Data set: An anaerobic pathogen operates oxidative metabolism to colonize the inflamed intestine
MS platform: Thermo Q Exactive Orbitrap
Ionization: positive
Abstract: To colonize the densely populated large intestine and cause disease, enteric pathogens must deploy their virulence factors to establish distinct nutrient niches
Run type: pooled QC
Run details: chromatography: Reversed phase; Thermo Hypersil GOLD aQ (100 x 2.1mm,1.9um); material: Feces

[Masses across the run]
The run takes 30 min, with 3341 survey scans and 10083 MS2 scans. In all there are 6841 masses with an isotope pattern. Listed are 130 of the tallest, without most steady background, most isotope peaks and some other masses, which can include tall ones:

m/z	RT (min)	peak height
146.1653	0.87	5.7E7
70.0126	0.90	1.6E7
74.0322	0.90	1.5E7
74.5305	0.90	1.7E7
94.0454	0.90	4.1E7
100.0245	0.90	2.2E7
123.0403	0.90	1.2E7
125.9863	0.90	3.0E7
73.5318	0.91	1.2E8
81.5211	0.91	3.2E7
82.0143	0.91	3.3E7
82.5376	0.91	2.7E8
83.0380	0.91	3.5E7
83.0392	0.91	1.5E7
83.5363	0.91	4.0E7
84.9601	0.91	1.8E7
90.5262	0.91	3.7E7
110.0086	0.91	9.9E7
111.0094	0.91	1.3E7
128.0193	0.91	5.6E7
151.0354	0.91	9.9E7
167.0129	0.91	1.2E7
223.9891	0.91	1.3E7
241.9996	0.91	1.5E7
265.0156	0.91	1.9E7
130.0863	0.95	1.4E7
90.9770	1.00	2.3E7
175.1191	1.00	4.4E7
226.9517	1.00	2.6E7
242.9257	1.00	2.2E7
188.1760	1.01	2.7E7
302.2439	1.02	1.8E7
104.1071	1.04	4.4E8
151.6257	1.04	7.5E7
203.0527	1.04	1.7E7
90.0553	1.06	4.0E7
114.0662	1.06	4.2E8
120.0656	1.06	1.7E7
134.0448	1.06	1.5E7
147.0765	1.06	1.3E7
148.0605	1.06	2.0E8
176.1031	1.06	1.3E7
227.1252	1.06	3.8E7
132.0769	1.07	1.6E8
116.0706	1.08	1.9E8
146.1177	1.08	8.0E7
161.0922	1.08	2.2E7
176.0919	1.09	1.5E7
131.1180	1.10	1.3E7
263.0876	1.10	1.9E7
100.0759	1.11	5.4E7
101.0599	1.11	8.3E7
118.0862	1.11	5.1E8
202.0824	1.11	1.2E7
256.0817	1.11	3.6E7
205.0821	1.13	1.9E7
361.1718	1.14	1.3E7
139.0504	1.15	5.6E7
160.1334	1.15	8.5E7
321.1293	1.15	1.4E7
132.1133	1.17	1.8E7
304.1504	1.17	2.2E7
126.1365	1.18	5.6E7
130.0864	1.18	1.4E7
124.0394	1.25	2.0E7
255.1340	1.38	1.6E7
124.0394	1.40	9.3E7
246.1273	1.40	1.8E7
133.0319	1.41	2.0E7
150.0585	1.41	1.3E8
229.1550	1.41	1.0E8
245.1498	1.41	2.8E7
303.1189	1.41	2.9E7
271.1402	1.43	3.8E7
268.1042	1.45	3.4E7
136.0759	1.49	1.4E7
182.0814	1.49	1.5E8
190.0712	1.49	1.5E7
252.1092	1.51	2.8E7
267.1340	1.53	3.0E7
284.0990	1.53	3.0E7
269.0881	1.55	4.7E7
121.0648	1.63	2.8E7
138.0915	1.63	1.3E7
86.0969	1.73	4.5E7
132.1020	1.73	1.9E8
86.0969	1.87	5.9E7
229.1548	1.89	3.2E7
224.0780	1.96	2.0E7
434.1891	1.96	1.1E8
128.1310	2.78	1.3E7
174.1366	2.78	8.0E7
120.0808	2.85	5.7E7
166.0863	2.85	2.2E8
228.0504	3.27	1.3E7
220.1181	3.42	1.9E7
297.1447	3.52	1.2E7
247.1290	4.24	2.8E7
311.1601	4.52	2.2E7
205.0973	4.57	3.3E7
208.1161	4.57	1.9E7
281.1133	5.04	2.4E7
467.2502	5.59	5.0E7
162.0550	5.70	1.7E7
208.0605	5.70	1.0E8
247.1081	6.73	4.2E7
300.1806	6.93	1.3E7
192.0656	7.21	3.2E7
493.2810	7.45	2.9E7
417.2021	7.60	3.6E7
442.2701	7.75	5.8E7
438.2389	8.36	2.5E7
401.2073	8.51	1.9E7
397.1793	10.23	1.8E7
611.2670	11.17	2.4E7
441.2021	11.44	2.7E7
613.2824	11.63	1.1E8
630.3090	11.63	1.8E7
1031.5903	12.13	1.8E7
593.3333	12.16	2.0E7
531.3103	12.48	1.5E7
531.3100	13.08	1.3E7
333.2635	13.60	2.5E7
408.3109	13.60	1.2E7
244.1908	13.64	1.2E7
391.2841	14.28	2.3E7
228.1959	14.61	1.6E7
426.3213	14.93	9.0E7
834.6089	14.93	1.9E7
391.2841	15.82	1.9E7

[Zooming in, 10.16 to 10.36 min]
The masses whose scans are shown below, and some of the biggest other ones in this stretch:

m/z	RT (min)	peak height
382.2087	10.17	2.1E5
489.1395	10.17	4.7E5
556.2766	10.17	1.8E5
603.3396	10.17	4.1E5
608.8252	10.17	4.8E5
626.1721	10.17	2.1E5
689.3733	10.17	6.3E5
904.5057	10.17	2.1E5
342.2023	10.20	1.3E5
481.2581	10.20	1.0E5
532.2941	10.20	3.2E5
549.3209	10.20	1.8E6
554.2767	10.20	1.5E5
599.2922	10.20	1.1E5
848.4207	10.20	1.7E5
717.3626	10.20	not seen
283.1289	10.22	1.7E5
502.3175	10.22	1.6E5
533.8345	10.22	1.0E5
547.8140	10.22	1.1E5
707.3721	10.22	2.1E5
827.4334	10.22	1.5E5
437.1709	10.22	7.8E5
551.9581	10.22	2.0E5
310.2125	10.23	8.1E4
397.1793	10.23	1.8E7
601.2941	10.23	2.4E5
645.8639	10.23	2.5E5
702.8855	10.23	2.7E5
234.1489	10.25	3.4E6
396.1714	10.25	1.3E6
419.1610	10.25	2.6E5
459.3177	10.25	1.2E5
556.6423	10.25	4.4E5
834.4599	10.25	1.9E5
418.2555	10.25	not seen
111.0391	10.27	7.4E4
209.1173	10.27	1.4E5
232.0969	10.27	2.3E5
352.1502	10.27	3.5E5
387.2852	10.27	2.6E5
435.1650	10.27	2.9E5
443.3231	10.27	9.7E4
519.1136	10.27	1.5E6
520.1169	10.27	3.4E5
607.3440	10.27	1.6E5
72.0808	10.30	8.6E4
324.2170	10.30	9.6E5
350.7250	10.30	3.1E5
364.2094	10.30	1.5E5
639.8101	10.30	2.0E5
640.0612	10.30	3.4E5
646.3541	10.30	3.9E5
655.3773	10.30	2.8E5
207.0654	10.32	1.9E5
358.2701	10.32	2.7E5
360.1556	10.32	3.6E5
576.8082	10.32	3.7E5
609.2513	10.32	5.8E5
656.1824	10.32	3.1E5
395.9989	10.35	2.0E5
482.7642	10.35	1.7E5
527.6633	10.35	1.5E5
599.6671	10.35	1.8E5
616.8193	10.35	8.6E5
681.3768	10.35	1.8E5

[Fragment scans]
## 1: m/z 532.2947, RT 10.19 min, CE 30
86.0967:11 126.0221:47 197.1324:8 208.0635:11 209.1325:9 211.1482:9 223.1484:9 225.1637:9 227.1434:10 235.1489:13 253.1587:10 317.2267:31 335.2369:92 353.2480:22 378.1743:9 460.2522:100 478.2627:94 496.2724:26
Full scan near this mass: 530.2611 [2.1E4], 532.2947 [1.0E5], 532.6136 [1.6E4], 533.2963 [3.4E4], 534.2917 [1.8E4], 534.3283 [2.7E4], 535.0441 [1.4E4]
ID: Likely formula C26H45NO8S ([M+H]+, ion C26H46NO8S+). (p = 0.92). Likely class: Steroids and steroid derivatives.
Structure candidates for C26H45NO8S [M+H]+, most likely first:
- CC(CCC(=O)NCCS(=O)(=O)O)C1CCC2C3C(O)CC4C(O)C(O)CCC4(C)C3CC(O)C12C: 0.09
- CC(CCC(=O)NCCS(=O)(=O)O)C1CCC2(O)C3C(O)CC4CC(O)CC(O)C4(C)C3CCC12C: 0.05
- CC(CC(O)C(=O)NCCS(=O)(=O)O)C1CC(O)C2C3C(O)CC4CC(O)CCC4(C)C3CCC12C: 0.05
- CC(CCC(=O)NCCS(=O)(=O)O)C1CCC2C3C(O)C(O)C4CC(O)CCC4(C)C3CC(O)C12C (in silico): 0.03
- none of these: 0.78

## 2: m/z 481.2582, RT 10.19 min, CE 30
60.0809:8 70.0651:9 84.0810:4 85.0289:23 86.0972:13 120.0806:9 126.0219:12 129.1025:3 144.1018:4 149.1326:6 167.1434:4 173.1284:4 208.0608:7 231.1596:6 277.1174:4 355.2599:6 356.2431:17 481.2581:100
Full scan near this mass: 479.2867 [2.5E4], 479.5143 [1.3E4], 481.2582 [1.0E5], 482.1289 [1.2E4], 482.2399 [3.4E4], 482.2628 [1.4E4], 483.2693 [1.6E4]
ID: Fragments with one fitting formula: 149.1326 C11H17+, 120.0806 C8H10N+, 85.0289 C4H5O2+, 70.0651 C4H8N+, 60.0809 C3H10N+.

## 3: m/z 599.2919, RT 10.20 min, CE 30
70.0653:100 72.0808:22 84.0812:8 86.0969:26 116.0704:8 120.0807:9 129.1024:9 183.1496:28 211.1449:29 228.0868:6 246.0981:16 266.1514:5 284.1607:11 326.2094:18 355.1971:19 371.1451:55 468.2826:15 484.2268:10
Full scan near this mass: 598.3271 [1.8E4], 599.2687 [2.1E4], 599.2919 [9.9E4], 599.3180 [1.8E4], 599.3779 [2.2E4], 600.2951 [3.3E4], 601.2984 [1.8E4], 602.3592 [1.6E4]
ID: Likely formula C27H42N4O11 ([M+H]+, ion C27H43N4O11+). (p = 0.90)

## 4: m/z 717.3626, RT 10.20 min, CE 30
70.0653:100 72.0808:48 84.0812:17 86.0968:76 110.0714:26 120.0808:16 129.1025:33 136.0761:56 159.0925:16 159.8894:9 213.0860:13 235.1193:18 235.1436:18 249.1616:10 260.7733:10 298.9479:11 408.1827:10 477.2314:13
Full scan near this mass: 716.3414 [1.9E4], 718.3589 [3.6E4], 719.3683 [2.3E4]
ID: Fragments with one fitting formula: 136.0761 C8H10NO+, 129.1025 C6H13N2O+, 86.0968 C5H12N+, 72.0808 C4H10N+, 70.0653 C4H8N+.

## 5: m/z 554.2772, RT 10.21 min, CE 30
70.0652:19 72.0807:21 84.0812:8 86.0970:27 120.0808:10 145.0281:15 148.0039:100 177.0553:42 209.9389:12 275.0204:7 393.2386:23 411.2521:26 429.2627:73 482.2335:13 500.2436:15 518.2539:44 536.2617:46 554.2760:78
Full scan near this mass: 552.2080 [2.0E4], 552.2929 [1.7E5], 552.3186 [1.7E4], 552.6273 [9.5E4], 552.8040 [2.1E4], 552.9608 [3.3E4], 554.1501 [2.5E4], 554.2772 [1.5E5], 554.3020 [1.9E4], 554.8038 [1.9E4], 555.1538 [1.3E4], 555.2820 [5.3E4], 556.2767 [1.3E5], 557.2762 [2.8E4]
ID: Comes out with scan 1, and the two masses fit one molecule, C26H45NO8S, as [M+H]+ there and [M+Na]+ here. So this ion is probably C26H45NNaO8S+.
Structure candidates for C26H45NO8S [M+Na]+, most likely first:
- CC(CCC(=O)NCCS(=O)(=O)O)C1CCC2C3C(O)C(O)C4CC(O)CCC4(C)C3CC(O)C12C (in silico): 0.08
- CC(CCC(=O)NCCS(=O)(=O)O)C1CCC2C3C(O)CC4C(O)C(O)CCC4(C)C3CC(O)C12C: 0.04
- none of these: 0.88

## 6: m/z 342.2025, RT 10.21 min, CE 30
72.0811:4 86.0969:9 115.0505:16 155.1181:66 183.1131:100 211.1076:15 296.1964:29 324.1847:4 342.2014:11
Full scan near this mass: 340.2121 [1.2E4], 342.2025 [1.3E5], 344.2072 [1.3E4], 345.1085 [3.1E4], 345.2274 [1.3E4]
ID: Ion formula C16H28N3O5+; adduct and structure open. (p = 1.00)

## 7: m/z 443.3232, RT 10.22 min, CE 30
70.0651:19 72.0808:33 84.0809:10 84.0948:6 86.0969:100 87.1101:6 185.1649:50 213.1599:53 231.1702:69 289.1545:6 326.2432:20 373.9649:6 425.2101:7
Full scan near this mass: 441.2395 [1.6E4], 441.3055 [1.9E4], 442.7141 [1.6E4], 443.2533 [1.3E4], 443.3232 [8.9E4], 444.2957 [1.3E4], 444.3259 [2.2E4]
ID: Fragments: 326.2432 C17H32N3O3+, 231.1702 C11H23N2O3+, 213.1599 C11H21N2O2+, 185.1649 C10H21N2O+, 86.0969 C5H12N+, 72.0808 C4H10N+. Likely formula C22H42N4O5 ([M+H]+, ion C22H43N4O5+). (p = 0.97). Likely class: Polypeptides.
Structure candidates for C22H42N4O5 [M+H]+, most likely first:
- CC(C)CC(NC(=O)C(NC(=O)C(CC(C)C)NC(=O)C(N)C(C)C)C(C)C)C(=O)O: 0.11
- none of these: 0.89

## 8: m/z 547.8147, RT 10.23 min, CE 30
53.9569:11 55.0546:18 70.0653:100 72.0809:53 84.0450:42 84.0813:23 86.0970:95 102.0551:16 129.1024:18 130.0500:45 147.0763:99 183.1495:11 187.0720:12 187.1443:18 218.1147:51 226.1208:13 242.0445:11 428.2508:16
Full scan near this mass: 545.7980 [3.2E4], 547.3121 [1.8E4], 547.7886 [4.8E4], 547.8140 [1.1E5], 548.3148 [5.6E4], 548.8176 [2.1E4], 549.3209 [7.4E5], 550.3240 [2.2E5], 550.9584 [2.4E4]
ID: Fragments with one fitting formula: 147.0763 C5H11N2O3+, 130.0500 C5H8NO3+, 86.0970 C5H12N+, 72.0809 C4H10N+, 70.0653 C4H8N+. The spectrum may be mixed.

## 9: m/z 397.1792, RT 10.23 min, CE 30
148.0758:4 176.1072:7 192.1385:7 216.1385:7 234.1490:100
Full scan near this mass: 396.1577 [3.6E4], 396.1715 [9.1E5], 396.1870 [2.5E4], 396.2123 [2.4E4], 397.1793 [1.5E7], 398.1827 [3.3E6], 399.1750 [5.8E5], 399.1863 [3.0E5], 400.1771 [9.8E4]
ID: Likely formula C19H28N2O5S ([M+H]+, ion C19H29N2O5S+). (p = 0.70) Likely class: Carboxylic acids and derivatives.

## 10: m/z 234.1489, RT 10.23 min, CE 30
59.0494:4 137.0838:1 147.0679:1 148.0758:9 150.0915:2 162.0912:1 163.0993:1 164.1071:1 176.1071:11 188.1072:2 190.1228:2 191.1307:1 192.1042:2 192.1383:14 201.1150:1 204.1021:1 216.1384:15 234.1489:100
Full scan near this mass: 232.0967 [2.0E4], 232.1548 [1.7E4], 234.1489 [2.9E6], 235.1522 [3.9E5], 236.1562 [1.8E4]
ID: Appears at about the same time as scan 9, whose fragments include this mass, so it may be a piece formed before the scan. Going by this scan only: Ion formula C14H20NO2+; adduct and structure open. (p = 0.97)

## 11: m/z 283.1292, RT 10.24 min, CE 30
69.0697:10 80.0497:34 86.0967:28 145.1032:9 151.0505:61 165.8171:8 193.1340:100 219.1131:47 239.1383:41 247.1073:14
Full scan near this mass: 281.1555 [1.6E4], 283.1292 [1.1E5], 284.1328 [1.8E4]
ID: Likely formula C13H18N2O5 ([M+H]+, ion C13H19N2O5+). (p = 0.98). Likely class: Carboxylic acids and derivatives.
Structure candidates for C13H18N2O5 [M+H]+, most likely first:
- CCC(C)C(NC(=O)Cn1cccc1C(=O)O)C(=O)O (in silico): 0.13
- none of these: 0.87

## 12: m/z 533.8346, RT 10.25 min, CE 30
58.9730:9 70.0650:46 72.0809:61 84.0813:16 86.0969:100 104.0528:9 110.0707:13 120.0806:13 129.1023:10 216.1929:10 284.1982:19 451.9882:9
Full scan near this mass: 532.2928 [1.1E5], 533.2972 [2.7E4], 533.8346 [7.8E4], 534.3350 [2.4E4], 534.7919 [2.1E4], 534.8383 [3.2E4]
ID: Fragments with one fitting formula: 120.0806 C8H10N+, 86.0969 C5H12N+, 84.0813 C5H10N+, 72.0809 C4H10N+, 70.0650 C4H8N+.

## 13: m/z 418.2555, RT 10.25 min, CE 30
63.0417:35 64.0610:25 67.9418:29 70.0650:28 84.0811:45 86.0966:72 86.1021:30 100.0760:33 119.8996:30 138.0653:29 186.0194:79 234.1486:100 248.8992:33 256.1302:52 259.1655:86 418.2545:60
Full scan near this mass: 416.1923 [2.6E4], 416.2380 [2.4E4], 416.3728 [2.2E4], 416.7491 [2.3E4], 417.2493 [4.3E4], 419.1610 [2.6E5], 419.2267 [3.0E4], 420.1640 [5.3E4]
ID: Fragments with one fitting formula: 100.0760 C5H10NO+, 86.0966 C5H12N+, 84.0811 C5H10N+, 70.0650 C4H8N+.

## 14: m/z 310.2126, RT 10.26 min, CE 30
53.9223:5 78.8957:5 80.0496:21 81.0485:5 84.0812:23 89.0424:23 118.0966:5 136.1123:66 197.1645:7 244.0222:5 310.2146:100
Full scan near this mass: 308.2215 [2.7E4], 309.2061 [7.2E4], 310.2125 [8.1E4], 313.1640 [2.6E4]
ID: Fragments with one fitting formula: 136.1123 C9H14N+, 84.0812 C5H10N+, 80.0496 C5H6N+.

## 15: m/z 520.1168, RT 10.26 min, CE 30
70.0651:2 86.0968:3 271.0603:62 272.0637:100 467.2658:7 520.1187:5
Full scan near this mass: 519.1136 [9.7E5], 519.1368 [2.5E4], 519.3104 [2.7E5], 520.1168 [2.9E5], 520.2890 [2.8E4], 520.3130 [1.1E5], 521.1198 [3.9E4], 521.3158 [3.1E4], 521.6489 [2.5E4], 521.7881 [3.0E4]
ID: Tentative composition C24H23O13+. What was isolated is the M+1 isotope of that ion.

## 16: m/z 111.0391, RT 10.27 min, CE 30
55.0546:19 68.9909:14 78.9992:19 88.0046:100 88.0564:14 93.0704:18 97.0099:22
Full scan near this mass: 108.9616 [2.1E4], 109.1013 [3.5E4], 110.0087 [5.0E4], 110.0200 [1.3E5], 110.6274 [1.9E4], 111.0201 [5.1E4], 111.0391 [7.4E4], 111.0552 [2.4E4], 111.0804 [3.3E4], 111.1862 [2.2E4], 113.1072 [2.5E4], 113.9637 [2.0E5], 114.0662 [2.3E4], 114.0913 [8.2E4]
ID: No annotation. The spectrum may be mixed.

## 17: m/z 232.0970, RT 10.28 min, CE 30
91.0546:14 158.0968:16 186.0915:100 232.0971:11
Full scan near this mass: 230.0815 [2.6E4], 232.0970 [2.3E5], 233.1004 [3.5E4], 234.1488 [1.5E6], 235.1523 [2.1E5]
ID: Likely formula C13H13NO3 ([M+H]+, ion C13H14NO3+). (p = 0.88)

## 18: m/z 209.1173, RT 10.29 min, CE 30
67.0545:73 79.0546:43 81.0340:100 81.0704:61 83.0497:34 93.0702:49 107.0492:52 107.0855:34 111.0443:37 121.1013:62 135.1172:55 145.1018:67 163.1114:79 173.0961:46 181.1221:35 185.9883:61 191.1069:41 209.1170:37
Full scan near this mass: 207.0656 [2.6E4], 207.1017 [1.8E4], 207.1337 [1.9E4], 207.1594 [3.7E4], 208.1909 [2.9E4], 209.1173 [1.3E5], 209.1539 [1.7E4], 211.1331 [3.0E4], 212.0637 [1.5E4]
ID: Ion formula C12H17O3+; adduct and structure open. (p = 1.00)

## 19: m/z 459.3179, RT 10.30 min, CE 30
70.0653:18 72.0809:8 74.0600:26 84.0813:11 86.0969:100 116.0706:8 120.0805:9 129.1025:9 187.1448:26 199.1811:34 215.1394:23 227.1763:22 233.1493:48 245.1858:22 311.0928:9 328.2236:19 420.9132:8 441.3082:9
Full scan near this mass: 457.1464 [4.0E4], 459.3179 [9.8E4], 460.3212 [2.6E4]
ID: Likely formula C22H42N4O6 ([M+H]+, ion C22H43N4O6+). (p = 0.97) Likely class: Polypeptides.

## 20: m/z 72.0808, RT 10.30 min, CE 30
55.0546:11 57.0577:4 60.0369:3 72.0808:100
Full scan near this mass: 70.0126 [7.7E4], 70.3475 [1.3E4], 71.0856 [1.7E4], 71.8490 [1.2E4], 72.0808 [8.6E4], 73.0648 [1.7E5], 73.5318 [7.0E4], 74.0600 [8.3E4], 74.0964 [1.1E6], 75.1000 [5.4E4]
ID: Ion formula C4H10N+; adduct and structure open. May be an in-source fragment. (p = 1.00)

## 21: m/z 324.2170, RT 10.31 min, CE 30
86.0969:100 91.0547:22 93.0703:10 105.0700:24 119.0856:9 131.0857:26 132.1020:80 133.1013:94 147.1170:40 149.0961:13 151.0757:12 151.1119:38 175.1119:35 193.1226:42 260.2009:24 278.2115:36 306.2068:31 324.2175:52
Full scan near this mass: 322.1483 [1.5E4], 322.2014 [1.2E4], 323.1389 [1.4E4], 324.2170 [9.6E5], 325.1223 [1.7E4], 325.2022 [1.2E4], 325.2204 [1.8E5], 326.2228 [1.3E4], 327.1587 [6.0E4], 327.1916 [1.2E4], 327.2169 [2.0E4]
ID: Level 3: C18H29NO4 | [M+H]+ | JA-L-Ile or isomer | CCC=CCC1C(=O)CCC1CC(=O)NC(C(=O)O)C(C)CC. Belongs to Organic acids and derivatives / Carboxylic acids and derivatives.

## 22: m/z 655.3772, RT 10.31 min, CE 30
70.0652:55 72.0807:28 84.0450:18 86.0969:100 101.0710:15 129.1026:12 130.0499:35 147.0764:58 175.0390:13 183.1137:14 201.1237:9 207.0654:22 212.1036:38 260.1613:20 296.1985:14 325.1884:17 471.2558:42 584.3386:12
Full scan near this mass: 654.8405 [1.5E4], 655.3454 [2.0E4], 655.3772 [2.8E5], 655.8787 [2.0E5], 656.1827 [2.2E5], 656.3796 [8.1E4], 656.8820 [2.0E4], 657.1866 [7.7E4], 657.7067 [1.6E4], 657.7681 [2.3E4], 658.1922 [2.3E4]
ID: Peaks explained: 147.0764 C5H11N2O3+, 86.0969 C5H12N+, 70.0652 C4H8N+. Likely formula C29H50N8O9 ([M+H]+, ion C29H51N8O9+). (p = 0.96) Likely class: Polypeptides.

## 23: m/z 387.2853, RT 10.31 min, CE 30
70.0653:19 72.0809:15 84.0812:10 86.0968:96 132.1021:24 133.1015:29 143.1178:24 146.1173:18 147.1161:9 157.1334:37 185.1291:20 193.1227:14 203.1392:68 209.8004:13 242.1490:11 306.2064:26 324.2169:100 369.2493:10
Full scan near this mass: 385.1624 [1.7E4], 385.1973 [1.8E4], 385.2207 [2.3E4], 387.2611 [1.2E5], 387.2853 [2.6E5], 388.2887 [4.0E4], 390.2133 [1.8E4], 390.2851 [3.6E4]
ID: Ranked ion formulas (unconfirmed): C20H39N2O5+ 0.78. Top candidate: [M+H]+ of C20H38N2O5. If C20H39N2O5+: assigned product ions: 324.2169 C18H30NO4+, 86.0968 C5H12N+.

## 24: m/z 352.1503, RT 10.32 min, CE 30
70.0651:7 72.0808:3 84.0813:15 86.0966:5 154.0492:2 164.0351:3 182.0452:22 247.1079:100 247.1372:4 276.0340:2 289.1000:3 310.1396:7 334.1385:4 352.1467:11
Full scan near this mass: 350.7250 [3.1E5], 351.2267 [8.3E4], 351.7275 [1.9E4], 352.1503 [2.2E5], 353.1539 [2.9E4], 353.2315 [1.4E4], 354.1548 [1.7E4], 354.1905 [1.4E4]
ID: Likely formula C16H21N3O6 ([M+H]+, ion C16H22N3O6+). (p = 0.92) Likely class: Carboxylic acids and derivatives.

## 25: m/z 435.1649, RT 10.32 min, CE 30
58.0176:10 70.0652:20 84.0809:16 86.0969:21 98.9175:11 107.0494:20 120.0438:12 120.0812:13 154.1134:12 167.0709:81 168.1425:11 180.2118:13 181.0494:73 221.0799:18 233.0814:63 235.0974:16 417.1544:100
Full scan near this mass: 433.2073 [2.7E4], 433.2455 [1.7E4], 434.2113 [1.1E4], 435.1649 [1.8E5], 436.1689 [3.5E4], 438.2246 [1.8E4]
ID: Mass differences fit H2O to 417.1544. Fragments with one fitting formula: 167.0709 C9H11O3+, 107.0494 C7H7O+, 86.0969 C5H12N+, 84.0809 C5H10N+, 70.0652 C4H8N+.

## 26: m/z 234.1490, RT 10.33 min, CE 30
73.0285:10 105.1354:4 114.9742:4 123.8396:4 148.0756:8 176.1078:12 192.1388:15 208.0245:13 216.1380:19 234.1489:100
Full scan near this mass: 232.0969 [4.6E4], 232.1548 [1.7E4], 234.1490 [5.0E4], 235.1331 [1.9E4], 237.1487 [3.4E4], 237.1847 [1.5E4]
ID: Comes out with scan 9, which has this ion among its fragments, so it may be a piece formed before the scan. Without that clue: Ion formula C14H20NO2+; adduct and structure open. (p = 0.97)

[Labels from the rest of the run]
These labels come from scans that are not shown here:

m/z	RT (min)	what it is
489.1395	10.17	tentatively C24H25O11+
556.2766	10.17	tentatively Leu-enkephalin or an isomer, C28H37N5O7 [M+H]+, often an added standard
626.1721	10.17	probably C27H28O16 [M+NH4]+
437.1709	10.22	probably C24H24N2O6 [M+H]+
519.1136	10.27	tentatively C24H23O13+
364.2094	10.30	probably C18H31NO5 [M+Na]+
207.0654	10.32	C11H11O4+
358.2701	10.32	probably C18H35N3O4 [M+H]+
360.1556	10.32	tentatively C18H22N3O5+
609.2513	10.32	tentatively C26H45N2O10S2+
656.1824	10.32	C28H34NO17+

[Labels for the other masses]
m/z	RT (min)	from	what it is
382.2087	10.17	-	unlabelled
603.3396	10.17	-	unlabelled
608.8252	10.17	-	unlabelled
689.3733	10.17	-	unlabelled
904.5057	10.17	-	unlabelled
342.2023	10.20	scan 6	C16H28N3O5+
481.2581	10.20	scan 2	unlabelled
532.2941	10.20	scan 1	probably C26H45NO8S [M+H]+
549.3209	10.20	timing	probably [M+NH4]+ of the molecule that gives 532.2941 (C26H45NO8S)
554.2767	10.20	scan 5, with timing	probably [M+Na]+ of the molecule that gives 532.2941 (C26H45NO8S)
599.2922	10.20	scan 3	probably C27H42N4O11 [M+H]+
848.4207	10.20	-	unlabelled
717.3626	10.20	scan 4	unlabelled
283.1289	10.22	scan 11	probably C13H18N2O5 [M+H]+
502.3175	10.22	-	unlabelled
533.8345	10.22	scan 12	unlabelled
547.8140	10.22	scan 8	unlabelled
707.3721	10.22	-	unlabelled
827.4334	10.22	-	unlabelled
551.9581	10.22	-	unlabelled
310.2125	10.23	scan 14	unlabelled
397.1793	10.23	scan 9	probably C19H28N2O5S [M+H]+
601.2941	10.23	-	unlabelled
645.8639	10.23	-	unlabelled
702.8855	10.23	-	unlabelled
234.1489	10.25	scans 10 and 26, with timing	C14H20NO2+, probably an in-source fragment of the molecule that gives 397.1793 (C19H28N2O5S)
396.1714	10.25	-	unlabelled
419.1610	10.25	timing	probably [M+Na]+ of the molecule that gives 397.1793 (C19H28N2O5S)
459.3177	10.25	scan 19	probably C22H42N4O6 [M+H]+
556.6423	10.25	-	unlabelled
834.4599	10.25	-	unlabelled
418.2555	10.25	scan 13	unlabelled
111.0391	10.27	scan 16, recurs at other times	unlabelled (perhaps background, or a peak's tail)
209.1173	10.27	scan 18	C12H17O3+
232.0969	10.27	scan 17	probably C13H13NO3 [M+H]+
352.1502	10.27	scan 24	probably C16H21N3O6 [M+H]+
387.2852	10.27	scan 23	unlabelled
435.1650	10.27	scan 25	unlabelled
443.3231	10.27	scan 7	probably C22H42N4O5 [M+H]+
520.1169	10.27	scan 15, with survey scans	probably an isotope peak of 519.1136
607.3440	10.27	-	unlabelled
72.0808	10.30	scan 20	C4H10N+
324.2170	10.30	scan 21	tentatively JA-L-Ile or an isomer, C18H29NO4 [M+H]+
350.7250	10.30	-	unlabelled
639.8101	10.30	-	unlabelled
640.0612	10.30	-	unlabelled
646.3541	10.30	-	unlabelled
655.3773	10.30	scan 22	probably C29H50N8O9 [M+H]+
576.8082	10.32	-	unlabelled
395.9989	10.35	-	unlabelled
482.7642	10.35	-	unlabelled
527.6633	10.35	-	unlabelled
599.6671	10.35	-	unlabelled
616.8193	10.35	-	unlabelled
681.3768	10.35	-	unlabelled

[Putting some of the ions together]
- At 10.20 min, 3 masses probably come from one molecule, C26H45NO8S: 532.2941 [M+H]+, 554.2767 [M+Na]+ and 549.3209 [M+NH4]+.
- At 10.23 min, 3 masses probably come from one molecule, C19H28N2O5S: 397.1793 [M+H]+, 419.1610 [M+Na]+ and 234.1489 fragment.